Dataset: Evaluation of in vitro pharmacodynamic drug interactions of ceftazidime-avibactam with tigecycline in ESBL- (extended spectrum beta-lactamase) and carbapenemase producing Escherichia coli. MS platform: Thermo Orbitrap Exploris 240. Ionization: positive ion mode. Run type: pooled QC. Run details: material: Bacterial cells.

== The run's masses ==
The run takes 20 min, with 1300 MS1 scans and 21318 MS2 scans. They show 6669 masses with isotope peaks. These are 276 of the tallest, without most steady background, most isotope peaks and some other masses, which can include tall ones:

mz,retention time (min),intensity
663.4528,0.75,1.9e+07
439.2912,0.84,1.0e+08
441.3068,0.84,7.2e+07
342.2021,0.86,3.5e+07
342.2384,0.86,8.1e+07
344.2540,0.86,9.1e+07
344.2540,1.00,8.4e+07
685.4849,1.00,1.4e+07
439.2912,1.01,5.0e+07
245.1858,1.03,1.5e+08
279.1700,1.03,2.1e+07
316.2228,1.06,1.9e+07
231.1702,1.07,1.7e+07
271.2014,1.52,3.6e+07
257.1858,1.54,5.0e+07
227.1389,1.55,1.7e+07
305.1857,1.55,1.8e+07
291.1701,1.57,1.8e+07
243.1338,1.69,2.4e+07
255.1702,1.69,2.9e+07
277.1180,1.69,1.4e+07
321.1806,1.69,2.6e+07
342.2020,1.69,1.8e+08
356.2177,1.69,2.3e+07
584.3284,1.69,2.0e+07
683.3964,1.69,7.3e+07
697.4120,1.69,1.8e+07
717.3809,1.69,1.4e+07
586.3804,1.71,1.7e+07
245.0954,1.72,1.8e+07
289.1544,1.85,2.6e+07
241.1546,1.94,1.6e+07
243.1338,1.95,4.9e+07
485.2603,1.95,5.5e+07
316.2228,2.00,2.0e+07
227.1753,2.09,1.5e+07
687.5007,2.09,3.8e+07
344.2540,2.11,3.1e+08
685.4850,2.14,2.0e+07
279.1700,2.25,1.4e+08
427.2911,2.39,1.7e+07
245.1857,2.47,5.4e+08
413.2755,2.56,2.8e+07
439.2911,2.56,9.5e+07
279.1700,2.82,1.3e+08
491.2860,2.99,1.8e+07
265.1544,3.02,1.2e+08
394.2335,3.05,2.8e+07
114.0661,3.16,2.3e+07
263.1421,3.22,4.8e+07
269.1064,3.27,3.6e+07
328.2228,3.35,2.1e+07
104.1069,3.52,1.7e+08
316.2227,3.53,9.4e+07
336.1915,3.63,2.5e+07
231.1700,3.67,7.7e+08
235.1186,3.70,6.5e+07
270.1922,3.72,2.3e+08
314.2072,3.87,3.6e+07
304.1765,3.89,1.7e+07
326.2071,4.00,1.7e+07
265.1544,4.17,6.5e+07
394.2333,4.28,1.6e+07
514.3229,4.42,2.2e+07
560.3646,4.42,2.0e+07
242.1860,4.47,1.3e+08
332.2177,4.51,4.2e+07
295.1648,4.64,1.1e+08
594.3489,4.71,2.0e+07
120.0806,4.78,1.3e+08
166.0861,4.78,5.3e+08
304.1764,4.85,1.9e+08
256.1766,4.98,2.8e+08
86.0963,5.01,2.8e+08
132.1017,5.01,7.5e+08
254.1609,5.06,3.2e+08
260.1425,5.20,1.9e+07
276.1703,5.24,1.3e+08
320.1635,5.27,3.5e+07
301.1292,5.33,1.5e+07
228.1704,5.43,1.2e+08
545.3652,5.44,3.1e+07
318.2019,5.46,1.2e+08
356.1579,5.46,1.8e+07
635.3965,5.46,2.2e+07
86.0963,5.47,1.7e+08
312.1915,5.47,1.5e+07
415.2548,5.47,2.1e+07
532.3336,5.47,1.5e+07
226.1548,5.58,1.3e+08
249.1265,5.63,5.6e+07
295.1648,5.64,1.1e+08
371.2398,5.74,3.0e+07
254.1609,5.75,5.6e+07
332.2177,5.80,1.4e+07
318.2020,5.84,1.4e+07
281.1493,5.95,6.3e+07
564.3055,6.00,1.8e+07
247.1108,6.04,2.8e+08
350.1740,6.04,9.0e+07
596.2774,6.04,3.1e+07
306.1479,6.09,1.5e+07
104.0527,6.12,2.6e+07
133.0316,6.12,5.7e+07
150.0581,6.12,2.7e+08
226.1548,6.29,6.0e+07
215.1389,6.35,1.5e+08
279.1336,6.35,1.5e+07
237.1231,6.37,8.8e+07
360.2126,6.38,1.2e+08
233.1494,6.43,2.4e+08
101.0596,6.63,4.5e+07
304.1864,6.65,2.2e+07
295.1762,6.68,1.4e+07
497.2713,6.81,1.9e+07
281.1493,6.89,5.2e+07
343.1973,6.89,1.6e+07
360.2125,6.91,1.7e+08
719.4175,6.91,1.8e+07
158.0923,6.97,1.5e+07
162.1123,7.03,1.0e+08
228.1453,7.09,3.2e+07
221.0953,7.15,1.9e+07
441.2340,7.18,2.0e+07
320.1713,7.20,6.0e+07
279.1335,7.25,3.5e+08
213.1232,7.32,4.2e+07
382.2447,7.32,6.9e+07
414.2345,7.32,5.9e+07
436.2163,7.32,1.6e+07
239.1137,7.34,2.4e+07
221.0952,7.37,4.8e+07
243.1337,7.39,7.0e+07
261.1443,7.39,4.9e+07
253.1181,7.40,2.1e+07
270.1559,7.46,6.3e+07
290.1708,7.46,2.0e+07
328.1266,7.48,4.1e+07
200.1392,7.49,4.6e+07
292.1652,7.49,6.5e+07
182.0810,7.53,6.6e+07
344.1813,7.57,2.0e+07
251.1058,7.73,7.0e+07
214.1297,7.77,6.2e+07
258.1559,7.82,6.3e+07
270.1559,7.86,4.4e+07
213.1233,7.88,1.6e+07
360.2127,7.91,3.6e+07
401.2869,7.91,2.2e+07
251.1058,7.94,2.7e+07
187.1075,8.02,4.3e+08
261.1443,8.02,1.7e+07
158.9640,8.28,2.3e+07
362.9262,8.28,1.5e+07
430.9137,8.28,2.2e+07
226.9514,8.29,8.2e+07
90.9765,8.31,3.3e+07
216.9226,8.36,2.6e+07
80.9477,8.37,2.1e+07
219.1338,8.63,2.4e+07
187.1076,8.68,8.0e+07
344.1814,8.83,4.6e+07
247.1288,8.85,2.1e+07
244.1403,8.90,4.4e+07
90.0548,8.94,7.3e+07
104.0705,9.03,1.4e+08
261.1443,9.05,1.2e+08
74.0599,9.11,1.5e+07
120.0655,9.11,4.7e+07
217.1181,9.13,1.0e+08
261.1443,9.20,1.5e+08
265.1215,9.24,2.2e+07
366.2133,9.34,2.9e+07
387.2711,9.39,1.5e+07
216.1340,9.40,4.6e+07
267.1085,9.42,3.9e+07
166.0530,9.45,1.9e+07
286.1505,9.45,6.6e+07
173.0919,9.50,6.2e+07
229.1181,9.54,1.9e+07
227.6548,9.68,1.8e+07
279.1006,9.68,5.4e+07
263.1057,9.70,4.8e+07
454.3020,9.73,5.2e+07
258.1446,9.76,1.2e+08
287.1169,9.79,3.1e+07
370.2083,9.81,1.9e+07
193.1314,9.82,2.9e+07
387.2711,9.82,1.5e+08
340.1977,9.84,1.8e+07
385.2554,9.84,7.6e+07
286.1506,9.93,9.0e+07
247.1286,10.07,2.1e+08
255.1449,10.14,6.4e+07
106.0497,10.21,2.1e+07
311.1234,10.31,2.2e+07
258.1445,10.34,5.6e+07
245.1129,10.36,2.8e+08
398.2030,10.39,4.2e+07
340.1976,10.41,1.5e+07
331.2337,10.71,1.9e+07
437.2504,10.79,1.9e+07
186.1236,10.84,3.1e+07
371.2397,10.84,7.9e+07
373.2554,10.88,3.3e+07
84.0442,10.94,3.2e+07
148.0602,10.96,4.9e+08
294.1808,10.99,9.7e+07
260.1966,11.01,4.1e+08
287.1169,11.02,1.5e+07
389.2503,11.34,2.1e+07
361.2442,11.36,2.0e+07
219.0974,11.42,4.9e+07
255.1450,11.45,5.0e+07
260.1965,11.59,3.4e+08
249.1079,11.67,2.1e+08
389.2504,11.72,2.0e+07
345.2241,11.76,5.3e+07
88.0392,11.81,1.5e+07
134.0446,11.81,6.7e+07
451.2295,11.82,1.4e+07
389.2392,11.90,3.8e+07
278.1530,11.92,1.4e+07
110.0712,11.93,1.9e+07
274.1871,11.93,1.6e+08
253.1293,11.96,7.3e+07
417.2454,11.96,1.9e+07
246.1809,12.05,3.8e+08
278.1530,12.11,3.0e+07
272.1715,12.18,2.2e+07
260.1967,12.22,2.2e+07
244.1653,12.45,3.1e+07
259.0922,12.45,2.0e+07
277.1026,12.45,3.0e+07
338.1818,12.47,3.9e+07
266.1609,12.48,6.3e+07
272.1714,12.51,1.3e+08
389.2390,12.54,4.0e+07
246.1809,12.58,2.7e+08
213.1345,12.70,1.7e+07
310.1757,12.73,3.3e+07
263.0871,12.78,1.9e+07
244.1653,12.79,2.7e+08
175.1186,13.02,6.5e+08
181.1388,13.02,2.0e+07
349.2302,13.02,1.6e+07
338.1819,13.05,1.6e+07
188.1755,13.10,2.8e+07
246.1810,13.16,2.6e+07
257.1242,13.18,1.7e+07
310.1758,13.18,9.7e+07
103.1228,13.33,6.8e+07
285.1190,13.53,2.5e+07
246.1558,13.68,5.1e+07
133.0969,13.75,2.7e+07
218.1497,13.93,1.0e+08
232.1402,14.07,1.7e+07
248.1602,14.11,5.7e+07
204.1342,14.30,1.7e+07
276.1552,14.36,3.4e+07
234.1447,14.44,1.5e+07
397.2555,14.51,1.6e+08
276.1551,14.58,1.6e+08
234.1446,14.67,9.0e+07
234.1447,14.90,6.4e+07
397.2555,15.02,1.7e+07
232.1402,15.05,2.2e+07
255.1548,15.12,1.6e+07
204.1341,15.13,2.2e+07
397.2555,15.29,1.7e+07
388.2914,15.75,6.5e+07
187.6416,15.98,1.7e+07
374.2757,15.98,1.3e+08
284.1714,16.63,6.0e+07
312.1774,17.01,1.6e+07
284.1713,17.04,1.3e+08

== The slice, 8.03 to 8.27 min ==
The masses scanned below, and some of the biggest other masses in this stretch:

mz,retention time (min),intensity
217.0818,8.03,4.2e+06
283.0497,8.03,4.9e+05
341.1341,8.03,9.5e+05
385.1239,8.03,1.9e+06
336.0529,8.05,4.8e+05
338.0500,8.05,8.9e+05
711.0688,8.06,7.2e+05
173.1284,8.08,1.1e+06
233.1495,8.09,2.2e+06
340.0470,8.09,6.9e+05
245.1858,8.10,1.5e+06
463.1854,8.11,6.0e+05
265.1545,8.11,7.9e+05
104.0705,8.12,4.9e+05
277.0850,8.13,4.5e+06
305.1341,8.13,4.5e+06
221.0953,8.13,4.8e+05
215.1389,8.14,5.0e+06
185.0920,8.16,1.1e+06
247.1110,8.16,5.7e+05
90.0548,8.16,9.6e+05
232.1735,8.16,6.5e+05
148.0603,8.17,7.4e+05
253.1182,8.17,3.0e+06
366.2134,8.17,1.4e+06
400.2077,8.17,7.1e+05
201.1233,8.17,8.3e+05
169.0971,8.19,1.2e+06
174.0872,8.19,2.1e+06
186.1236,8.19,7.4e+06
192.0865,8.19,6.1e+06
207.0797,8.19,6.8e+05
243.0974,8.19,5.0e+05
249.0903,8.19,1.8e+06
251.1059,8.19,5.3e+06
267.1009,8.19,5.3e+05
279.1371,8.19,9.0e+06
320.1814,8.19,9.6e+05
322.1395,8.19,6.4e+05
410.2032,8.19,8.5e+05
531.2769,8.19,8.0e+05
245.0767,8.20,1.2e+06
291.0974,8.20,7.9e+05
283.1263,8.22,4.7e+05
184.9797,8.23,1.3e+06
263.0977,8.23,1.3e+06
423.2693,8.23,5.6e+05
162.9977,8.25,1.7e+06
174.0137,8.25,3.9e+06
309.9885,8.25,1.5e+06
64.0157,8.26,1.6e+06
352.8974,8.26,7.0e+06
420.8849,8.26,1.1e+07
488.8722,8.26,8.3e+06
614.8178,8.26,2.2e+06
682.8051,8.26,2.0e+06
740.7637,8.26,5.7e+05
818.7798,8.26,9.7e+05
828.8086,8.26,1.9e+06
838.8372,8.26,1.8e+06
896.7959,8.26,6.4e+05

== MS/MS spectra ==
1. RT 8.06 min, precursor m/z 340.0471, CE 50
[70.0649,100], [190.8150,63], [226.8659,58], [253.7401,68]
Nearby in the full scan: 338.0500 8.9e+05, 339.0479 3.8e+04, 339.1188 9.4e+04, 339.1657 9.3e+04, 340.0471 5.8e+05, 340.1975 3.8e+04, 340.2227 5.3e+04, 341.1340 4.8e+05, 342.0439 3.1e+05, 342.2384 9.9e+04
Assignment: Likely inorganic or metal-containing ion.

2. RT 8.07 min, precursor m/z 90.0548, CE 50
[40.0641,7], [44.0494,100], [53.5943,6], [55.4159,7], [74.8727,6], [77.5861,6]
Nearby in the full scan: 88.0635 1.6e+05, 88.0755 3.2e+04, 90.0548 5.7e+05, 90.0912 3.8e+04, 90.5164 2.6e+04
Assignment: C3H8NO2+; most likely C3H7NO2 as [M+H]+. No structure assigned.
Possible structures for C3H7NO2 [M+H]+ (probability): Alanine, CC(N)C(=O)O: 0.34; beta-Alanine, NCCC(=O)O: 0.03; none of these: 0.63
Assigned peaks: 44.0494 C2H6N+ (CH2O2 lost)

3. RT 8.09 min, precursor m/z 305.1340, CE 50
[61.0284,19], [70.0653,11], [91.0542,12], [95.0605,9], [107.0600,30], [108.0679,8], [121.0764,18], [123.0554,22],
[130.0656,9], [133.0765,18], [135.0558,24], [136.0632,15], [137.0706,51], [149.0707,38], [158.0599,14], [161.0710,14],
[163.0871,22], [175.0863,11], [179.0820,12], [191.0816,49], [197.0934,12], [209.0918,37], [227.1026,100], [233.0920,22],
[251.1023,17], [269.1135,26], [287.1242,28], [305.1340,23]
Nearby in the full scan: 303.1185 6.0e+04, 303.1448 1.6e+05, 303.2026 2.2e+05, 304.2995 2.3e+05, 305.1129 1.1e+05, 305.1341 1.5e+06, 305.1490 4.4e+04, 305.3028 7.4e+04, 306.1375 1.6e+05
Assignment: Likely Deoxyfructosazine, OCC(O)C(O)Cc1cnc(C(O)C(O)C(O)CO)cn1 or a close isomer (C12H20N2O7, [M+H]+). Likely class: Diazines.
Possible structures for C12H20N2O7 [M+H]+ (probability): Deoxyfructosazine, OCC(O)C(O)Cc1cnc(C(O)C(O)C(O)CO)cn1: 0.30; OCC(O)C(O)Cc1cncc(C(O)C(O)C(O)CO)n1: 0.11; none of these: 0.59
Assigned peaks: 61.0284 C2H5O2+; 70.0653 C4H8N+; 91.0542 C7H7+; 95.0605 C5H7N2+; 107.0600 C6H7N2+ (C6H14O7 lost); 121.0764 C7H9N2+ (C5H12O7 lost); 123.0554 C6H7N2O+ (C6H14O6 lost); 130.0656 C9H8N+; 133.0765 C8H9N2+; 135.0558 C7H7N2O+; 136.0632 C7H8N2O+•; 137.0706 C7H9N2O+ (C5H12O6 lost); 149.0707 C8H9N2O+; 158.0599 C10H8NO+; 161.0710 C9H9N2O+; 163.0871 C9H11N2O+; 175.0863 C10H11N2O+; 179.0820 C9H11N2O2+; 191.0816 C10H11N2O2+; 209.0918 C10H13N2O3+; 227.1026 C10H15N2O4+ (C2H6O3 lost); 233.0920 C12H13N2O3+; 251.1023 C12H15N2O4+ (3 H2O lost); 269.1135 C12H17N2O5+ (2 H2O lost); 287.1242 C12H19N2O6+ (H2O lost); 305.1340 C12H21N2O7+ (precursor)

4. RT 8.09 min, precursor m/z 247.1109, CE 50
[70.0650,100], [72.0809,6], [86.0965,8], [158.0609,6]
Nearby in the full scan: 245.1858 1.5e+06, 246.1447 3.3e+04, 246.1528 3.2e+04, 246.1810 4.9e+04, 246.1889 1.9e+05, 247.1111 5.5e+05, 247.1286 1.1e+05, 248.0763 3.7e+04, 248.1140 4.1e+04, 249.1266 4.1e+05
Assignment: Likely Methionylproline, CSCCC(N)C(=O)N1CCCC1C(=O)O or a close isomer (C10H18N2O3S, [M+H]+).
Assigned peaks: 70.0650 C4H8N+ (C6H11NO3S lost); 72.0809 C4H10N+ (C6H9NO3S lost); 86.0965 C5H12N+ (C5H7NO3S lost)

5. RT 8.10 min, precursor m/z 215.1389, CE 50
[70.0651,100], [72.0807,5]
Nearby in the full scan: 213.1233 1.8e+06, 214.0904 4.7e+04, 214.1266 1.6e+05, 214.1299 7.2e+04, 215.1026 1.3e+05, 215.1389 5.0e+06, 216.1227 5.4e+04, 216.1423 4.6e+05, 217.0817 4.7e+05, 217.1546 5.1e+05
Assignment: Likely H-Pro-Val-OH, CC(C)C(NC(=O)C1CCCN1)C(=O)O or a close isomer (C10H18N2O3, [M+H]+).
Assigned peaks: 70.0651 C4H8N+ (C6H11NO3 lost); 72.0807 C4H10N+ (C6H9NO3 lost)

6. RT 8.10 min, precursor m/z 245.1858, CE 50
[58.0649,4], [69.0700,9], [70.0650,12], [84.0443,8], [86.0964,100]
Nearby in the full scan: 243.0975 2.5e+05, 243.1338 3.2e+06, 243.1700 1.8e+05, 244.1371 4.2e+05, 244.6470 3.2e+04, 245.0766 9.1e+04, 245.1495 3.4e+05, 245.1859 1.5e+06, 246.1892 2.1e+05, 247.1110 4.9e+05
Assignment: [M+H]+ of C12H24N2O3; a weak lead is H-Leu-Ile-OH, CCC(C)C(NC(=O)C(N)CC(C)C)C(=O)O or something close to it.
Assigned peaks: 58.0649 C3H8N+ (C9H17NO3 lost); 69.0700 C5H9+ (C7H16N2O3 lost); 70.0650 C4H8N+ (C8H17NO3 lost); 84.0443 C4H6NO+ (C8H19NO2 lost); 86.0964 C5H12N+ (C7H13NO3 lost)

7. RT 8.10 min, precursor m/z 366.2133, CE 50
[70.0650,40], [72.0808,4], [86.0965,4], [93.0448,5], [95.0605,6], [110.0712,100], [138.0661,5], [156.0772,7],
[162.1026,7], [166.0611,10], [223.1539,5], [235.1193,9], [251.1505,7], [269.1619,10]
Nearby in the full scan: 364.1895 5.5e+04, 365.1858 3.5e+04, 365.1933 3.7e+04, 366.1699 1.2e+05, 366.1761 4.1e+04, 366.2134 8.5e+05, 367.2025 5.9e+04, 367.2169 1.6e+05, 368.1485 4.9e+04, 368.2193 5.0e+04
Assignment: C17H28N5O4+; most likely C17H27N5O4 as [M+H]+. No structure assigned.
Possible structures for C17H27N5O4 [M+H]+ (probability): CC(C)CC(NC(=O)C(Cc1cnc[nH]1)NC(=O)C1CCCN1)C(=O)O: 0.29; CCC(C)C(NC(=O)C(Cc1cnc[nH]1)NC(=O)C1CCCN1)C(=O)O: 0.14; none of these: 0.57
Assigned peaks: 70.0650 C4H8N+; 72.0808 C4H10N+; 86.0965 C5H12N+; 93.0448 C5H5N2+; 95.0605 C5H7N2+; 110.0712 C5H8N3+; 138.0661 C6H8N3O+; 156.0772 C6H10N3O2+; 162.1026 C9H12N3+; 166.0611 C7H8N3O2+; 235.1193 C11H15N4O2+ (C6H13NO2 lost); 251.1505 C12H19N4O2+ (C5H9NO2 lost); 269.1619 C14H23NO4+•

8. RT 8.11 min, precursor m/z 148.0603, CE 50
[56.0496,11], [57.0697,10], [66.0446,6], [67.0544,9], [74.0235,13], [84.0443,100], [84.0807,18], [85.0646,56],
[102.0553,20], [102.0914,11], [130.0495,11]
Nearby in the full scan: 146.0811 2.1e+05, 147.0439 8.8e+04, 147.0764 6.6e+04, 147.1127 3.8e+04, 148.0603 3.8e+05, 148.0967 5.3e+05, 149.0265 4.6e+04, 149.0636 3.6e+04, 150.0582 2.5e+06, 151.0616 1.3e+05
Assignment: [M+H]+ of C5H9NO4; best candidate, uncertain: glutamic acid, NC(CCC(=O)O)C(=O)O. The spectrum may be mixed.
Possible structures for C5H9NO4 [M+H]+ (probability): glutamic acid, NC(CCC(=O)O)C(=O)O: 0.56; 4-Hydroxyglutamate semialdehyde, NC(CC(O)C=O)C(=O)O: 0.08; threo-beta-Methylaspartic acid, CC(C(=O)O)C(N)C(=O)O: 0.06; 5-amino-5-hydroxy-4-oxopentanoic acid, NC(O)C(=O)CCC(=O)O: 0.04; none of these: 0.26
Assigned peaks: 56.0496 C3H6N+ (C2H4O4 lost); 57.0697 C4H9+ (CHNO4 lost); 74.0235 C2H4NO2+ (C3H6O2 lost); 84.0443 C4H6NO+ (CH2O2 + H2O lost); 102.0553 C4H8NO2+ (CH2O2 lost); 130.0495 C5H8NO3+ (H2O lost)

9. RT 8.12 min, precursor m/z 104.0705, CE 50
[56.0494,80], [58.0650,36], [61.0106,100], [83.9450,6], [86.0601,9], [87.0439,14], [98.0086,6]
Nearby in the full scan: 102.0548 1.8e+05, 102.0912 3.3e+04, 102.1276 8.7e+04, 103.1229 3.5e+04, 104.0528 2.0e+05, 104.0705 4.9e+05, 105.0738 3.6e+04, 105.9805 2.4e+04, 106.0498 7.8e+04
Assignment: C4H10NO2+; most likely C4H9NO2 as [M+H]+. No structure assigned.
Possible structures for C4H9NO2 [M+H]+ (probability): (3-aminooxetan-3-yl)methanol, NC1(CO)COC1: 0.11; none of these: 0.89
Assigned peaks: 56.0494 C3H6N+ (CH4O2 lost); 58.0650 C3H8N+ (CH2O2 lost); 86.0601 C4H8NO+ (H2O lost); 87.0439 C4H7O2+ (NH3 lost)

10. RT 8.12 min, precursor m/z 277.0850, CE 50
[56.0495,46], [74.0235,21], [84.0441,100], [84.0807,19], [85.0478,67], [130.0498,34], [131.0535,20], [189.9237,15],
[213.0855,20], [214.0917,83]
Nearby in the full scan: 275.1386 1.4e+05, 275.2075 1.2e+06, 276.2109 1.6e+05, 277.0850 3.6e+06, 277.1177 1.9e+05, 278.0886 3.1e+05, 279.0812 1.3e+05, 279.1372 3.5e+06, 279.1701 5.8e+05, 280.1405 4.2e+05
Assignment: C10H17N2O5S+; most likely C10H16N2O5S as [M+H]+. No structure assigned.
Assigned peaks: 56.0495 C3H6N+; 74.0235 C2H4NO2+; 84.0441 C4H6NO+ (C6H11NO4S lost); 84.0807 C5H10N+ (C5H7NO5S lost); 130.0498 C5H8NO3+ (C5H9NO2S lost)

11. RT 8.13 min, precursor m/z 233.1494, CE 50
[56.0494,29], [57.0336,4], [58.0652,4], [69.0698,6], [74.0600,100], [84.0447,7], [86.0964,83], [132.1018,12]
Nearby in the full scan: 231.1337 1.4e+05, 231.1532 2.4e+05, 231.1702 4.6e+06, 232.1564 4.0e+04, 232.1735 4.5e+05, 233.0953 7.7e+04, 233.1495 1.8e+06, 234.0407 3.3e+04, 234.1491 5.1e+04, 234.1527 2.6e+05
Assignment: C10H21N2O4+; most likely C10H20N2O4 as [M+H]+. No structure assigned. Likely class: Carboxylic acids and derivatives.
Assigned peaks: 56.0494 C3H6N+ (C7H15NO4 lost); 57.0336 C3H5O+ (C7H16N2O3 lost); 58.0652 C3H8N+ (C7H13NO4 lost); 69.0698 C5H9+ (C5H12N2O4 lost); 74.0600 C3H8NO+ (C7H13NO3 lost); 84.0447 C4H6NO+ (C6H15NO3 lost); 86.0964 C5H12N+ (C5H9NO4 lost); 132.1018 C6H14NO2+ (C4H7NO2 lost)

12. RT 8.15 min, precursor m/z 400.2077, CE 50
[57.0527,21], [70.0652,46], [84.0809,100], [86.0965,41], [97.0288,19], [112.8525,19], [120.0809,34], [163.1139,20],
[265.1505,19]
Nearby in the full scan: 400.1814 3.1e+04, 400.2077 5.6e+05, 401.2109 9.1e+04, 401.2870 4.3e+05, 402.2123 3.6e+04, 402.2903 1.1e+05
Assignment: Best ion formula, uncertain: C18H30N3O7+. This ion alone may not settle the call.
Assigned peaks: 70.0652 C4H8N+; 84.0809 C5H10N+; 86.0965 C5H12N+; 97.0288 C5H5O2+; 120.0809 C8H10N+

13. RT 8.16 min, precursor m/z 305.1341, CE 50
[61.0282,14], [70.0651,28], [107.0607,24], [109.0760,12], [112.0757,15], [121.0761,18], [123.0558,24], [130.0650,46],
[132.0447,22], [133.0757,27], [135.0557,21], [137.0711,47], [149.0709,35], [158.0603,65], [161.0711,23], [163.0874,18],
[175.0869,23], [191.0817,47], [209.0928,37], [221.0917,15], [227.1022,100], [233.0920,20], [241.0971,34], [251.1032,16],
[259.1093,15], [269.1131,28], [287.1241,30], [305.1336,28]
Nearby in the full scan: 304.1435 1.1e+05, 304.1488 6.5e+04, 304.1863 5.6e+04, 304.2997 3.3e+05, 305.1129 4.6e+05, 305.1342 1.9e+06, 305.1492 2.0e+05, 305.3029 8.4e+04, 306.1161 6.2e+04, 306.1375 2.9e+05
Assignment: Likely Deoxyfructosazine, OCC(O)C(O)Cc1cnc(C(O)C(O)C(O)CO)cn1 or a close isomer (C12H20N2O7, [M+H]+).
Possible structures for C12H20N2O7 [M+H]+ (probability): Deoxyfructosazine, OCC(O)C(O)Cc1cnc(C(O)C(O)C(O)CO)cn1: 0.30; OCC(O)C(O)Cc1cncc(C(O)C(O)C(O)CO)n1: 0.11; none of these: 0.59
Assigned peaks: 61.0282 C2H5O2+; 70.0651 C4H8N+; 107.0607 C6H7N2+ (C6H14O7 lost); 109.0760 C6H9N2+ (C6H12O7 lost); 112.0757 C6H10NO+ (C6H11NO6 lost); 121.0761 C7H9N2+ (C5H12O7 lost); 123.0558 C6H7N2O+ (C6H14O6 lost); 130.0650 C9H8N+; 132.0447 C8H6NO+; 133.0757 C8H9N2+; 135.0557 C7H7N2O+; 137.0711 C7H9N2O+ (C5H12O6 lost); 149.0709 C8H9N2O+; 158.0603 C10H8NO+; 161.0711 C9H9N2O+; 163.0874 C9H11N2O+; 175.0869 C10H11N2O+; 191.0817 C10H11N2O2+; 209.0928 C10H13N2O3+; 221.0917 C11H13N2O3+; 227.1022 C10H15N2O4+ (C2H6O3 lost); 233.0920 C12H13N2O3+; 251.1032 C12H15N2O4+ (3 H2O lost); 269.1131 C12H17N2O5+ (2 H2O lost); 287.1241 C12H19N2O6+ (H2O lost); 305.1336 C12H21N2O7+ (precursor)

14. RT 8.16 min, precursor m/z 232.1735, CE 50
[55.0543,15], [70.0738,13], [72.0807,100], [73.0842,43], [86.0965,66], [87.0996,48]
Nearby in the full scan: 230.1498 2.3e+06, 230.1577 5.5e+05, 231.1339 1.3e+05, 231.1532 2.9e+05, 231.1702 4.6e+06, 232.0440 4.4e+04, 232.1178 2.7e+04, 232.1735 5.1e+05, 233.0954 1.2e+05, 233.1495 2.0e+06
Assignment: [M+H]+ of C11H22N2O3; a weak lead is ValylIsoleucine, CCC(C)C(NC(=O)C(N)C(C)C)C(=O)O or something close to it. What was isolated is the M+1 isotope of that ion.

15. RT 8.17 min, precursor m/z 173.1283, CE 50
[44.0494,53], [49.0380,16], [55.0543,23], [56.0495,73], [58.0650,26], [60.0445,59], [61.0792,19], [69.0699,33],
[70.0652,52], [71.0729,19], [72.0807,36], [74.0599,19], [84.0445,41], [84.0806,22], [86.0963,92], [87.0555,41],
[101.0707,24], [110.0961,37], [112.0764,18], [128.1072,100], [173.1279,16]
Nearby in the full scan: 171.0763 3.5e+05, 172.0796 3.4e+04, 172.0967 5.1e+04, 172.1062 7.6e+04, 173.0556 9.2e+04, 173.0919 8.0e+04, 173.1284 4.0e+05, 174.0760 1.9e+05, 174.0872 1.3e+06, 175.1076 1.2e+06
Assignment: C8H17N2O2+; most likely C8H16N2O2 as [M+H]+. No structure assigned.
Assigned peaks: 44.0494 C2H6N+ (C6H11NO2 lost); 55.0543 C4H7+ (C4H10N2O2 lost); 56.0495 C3H6N+ (C5H11NO2 lost); 58.0650 C3H8N+ (C5H9NO2 lost); 60.0445 C2H6NO+ (C6H11NO lost); 69.0699 C5H9+ (C3H8N2O2 lost); 70.0652 C4H8N+ (C4H9NO2 lost); 72.0807 C4H10N+ (C4H7NO2 lost); 74.0599 C3H8NO+ (C5H9NO lost); 84.0445 C4H6NO+ (C4H11NO lost); 84.0806 C5H10N+ (C3H7NO2 lost); 86.0963 C5H12N+ (C3H5NO2 lost); 87.0555 C3H7N2O+ (C5H10O lost); 101.0707 C4H9N2O+ (C4H8O lost); 110.0961 C7H12N+ (CH5NO2 lost); 112.0764 C6H10NO+ (C2H7NO lost); 128.1072 C7H14NO+ (CH3NO lost); 173.1279 C8H17N2O2+ (precursor)

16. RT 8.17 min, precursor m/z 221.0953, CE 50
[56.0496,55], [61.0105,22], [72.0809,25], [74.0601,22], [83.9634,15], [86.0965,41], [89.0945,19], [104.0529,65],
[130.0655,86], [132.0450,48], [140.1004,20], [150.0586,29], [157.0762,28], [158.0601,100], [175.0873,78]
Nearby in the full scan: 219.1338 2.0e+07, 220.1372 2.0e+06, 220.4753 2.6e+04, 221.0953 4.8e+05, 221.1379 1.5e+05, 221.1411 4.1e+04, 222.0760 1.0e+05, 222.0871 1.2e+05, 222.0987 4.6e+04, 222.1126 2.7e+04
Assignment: Best ion formula, uncertain: C8H17N2O3S+.

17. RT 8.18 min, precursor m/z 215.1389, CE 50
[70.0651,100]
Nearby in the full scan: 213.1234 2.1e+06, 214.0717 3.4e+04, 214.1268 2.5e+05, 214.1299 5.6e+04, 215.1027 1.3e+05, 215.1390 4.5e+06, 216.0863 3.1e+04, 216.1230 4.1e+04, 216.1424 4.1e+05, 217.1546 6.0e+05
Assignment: Likely H-Pro-Val-OH, CC(C)C(NC(=O)C1CCCN1)C(=O)O or a close isomer (C10H18N2O3, [M+H]+).
Assigned peaks: 70.0651 C4H8N+ (C6H11NO3 lost)

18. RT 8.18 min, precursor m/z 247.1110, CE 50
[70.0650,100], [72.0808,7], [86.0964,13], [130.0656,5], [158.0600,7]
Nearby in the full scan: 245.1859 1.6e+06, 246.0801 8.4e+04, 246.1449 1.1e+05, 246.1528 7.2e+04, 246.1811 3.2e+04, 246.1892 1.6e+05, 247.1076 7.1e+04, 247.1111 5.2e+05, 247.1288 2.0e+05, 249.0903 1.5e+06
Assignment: Likely Methionylproline, CSCCC(N)C(=O)N1CCCC1C(=O)O or a close isomer (C10H18N2O3S, [M+H]+).
Assigned peaks: 70.0650 C4H8N+ (C6H11NO3S lost); 72.0808 C4H10N+ (C6H9NO3S lost); 86.0964 C5H12N+ (C5H7NO3S lost); 130.0656 C9H8N+

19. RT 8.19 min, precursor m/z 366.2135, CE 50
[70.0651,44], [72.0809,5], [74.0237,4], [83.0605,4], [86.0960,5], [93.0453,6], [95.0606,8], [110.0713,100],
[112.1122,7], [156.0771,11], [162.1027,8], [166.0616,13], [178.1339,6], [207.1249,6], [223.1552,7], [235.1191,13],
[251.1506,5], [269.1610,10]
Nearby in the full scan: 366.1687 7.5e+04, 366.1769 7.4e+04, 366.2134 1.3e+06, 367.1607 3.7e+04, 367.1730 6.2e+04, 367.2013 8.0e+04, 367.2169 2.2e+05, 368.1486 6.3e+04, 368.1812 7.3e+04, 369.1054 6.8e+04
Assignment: C17H28N5O4+; most likely C17H27N5O4 as [M+H]+. No structure assigned.
Possible structures for C17H27N5O4 [M+H]+ (probability): CC(C)CC(NC(=O)C(Cc1cnc[nH]1)NC(=O)C1CCCN1)C(=O)O: 0.29; CCC(C)C(NC(=O)C(Cc1cnc[nH]1)NC(=O)C1CCCN1)C(=O)O: 0.14; none of these: 0.57
Assigned peaks: 70.0651 C4H8N+; 72.0809 C4H10N+; 74.0237 C2H4NO2+; 83.0605 C4H7N2+; 86.0960 C5H12N+; 93.0453 C5H5N2+; 95.0606 C5H7N2+; 110.0713 C5H8N3+; 112.1122 C7H14N+; 156.0771 C6H10N3O2+; 162.1027 C9H12N3+; 166.0616 C7H8N3O2+; 178.1339 C10H16N3+ (C7H12N2O4 lost); 223.1552 C11H19N4O+ (C6H9NO3 lost); 235.1191 C11H15N4O2+ (C6H13NO2 lost); 251.1506 C12H19N4O2+ (C5H9NO2 lost); 269.1610 C12H21N4O3+ (C5H7NO lost)

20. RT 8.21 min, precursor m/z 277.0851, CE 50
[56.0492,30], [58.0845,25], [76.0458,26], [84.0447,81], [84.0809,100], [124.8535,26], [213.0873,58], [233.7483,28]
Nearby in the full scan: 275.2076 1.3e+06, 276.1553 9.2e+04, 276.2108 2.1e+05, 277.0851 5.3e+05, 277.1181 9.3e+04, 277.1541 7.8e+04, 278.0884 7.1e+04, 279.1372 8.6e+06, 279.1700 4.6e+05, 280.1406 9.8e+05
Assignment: Best ion formula, uncertain: C10H17N2O5S+.
Assigned peaks: 56.0492 C3H6N+; 84.0447 C4H6NO+ (C6H11NO4S lost); 84.0809 C5H10N+ (C5H7NO5S lost); 213.0873 C9H13N2O4+ (CH4OS lost)

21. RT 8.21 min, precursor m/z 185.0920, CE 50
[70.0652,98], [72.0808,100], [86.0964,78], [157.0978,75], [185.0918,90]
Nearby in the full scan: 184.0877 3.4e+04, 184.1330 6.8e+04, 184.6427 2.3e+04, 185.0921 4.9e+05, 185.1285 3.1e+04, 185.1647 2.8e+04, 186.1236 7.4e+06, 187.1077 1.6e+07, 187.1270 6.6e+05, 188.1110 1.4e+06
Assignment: C8H13N2O3+; most likely C8H12N2O3 as [M+H]+. No structure assigned.
Possible structures for C8H12N2O3 [M+H]+ (probability): barbital, CCC1(CC)C(=O)NC(=O)NC1=O: 0.16; O=C1NC(CO)C(=O)N2CCCC12: 0.07; none of these: 0.77
Assigned peaks: 70.0652 C4H8N+ (C4H5NO3 lost); 72.0808 C4H10N+ (C4H3NO3 lost); 86.0964 C5H12N+ (C3HNO3 lost); 157.0978 C7H13N2O2+ (CO lost); 185.0918 C8H13N2O3+ (precursor)

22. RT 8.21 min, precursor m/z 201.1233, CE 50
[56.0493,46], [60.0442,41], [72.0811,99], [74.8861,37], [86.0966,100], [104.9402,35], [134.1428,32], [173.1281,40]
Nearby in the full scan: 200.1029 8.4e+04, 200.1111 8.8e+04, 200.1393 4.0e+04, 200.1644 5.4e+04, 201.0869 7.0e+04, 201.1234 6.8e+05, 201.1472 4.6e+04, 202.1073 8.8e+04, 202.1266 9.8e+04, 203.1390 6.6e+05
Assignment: Composition C9H17N2O3+; not identified further.
Possible structures for C9H16N2O3 [M+H]+ (probability): CC(C)CC1N=C(O)C(CO)N=C1O: 0.08; Cyclo-(Ile-Ser), CCC(C)C1NC(=O)C(CO)NC1=O: 0.03; none of these: 0.89
Assigned peaks: 56.0493 C3H6N+ (C6H11NO3 lost); 60.0442 C2H6NO+ (C7H11NO2 lost); 72.0811 C4H10N+ (C5H7NO3 lost); 86.0966 C5H12N+ (C4H5NO3 lost); 173.1281 C8H17N2O2+ (CO lost)

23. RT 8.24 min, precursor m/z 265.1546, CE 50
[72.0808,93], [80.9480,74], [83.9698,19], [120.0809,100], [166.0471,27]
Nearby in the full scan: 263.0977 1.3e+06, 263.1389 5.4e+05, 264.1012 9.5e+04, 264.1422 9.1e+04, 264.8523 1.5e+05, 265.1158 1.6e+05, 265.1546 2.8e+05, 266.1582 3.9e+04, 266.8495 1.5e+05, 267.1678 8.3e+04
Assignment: C14H21N2O3+; most likely C14H20N2O3 as [M+H]+. No structure assigned.
Assigned peaks: 72.0808 C4H10N+ (C10H11NO3 lost); 120.0809 C8H10N+ (C6H11NO3 lost)

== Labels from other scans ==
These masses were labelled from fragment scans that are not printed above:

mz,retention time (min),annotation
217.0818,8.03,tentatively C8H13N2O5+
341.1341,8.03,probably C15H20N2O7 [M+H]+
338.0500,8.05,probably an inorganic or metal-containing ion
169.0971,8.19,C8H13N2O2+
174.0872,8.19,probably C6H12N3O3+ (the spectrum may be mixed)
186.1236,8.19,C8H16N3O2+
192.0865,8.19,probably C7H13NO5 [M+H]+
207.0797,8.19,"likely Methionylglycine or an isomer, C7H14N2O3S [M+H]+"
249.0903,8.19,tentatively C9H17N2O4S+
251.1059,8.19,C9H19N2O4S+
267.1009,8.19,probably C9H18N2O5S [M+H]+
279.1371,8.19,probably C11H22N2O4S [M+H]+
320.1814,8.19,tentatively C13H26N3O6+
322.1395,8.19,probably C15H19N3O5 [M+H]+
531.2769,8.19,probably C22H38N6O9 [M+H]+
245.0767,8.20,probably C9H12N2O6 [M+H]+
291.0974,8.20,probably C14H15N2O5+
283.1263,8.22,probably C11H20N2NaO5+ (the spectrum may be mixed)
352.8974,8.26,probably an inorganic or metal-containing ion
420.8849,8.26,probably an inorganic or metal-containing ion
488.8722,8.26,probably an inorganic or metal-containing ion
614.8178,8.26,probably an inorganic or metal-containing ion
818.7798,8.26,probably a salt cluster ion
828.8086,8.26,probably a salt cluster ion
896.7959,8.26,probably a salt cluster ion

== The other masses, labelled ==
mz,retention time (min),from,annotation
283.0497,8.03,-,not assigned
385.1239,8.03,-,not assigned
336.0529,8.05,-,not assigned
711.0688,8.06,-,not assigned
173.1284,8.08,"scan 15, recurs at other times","probably C8H16N2O2 [M+H]+ (perhaps background, or a peak's tail)"
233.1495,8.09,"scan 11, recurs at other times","probably C10H20N2O4 [M+H]+ (perhaps background, or a peak's tail)"
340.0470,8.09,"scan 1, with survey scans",probably an isotope peak of 338.0500
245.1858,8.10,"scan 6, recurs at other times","tentatively H-Leu-Ile-OH or an isomer, C12H24N2O3 [M+H]+ (perhaps background, or a peak's tail)"
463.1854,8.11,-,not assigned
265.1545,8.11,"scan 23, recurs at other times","probably C14H20N2O3 [M+H]+ (perhaps background, or a peak's tail)"
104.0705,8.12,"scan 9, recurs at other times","probably C4H9NO2 [M+H]+ (perhaps background, or a peak's tail)"
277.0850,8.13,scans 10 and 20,probably C10H16N2O5S [M+H]+
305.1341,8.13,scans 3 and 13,"likely Deoxyfructosazine or an isomer, C12H20N2O7 [M+H]+"
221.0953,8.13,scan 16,tentatively C8H17N2O3S+
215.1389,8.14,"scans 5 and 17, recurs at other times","likely H-Pro-Val-OH or an isomer, C10H18N2O3 [M+H]+ (perhaps background, or a peak's tail)"
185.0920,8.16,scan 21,probably C8H12N2O3 [M+H]+
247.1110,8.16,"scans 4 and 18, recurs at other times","likely Methionylproline or an isomer, C10H18N2O3S [M+H]+ (perhaps background, or a peak's tail)"
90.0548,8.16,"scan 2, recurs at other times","probably C3H7NO2 [M+H]+ (perhaps background, or a peak's tail)"
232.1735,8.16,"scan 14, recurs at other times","perhaps an isotope peak of C11H23N2O3+ (perhaps background, or a peak's tail)"
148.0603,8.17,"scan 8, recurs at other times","tentatively glutamic acid, C5H9NO4 [M+H]+ (the spectrum may be mixed) (perhaps background, or a peak's tail)"
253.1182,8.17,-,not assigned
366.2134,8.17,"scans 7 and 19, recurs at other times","probably C17H27N5O4 [M+H]+ (perhaps background, or a peak's tail)"
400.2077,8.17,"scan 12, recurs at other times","tentatively C18H30N3O7+ (perhaps background, or a peak's tail)"
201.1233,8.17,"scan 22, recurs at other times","C9H17N2O3+ (perhaps background, or a peak's tail)"
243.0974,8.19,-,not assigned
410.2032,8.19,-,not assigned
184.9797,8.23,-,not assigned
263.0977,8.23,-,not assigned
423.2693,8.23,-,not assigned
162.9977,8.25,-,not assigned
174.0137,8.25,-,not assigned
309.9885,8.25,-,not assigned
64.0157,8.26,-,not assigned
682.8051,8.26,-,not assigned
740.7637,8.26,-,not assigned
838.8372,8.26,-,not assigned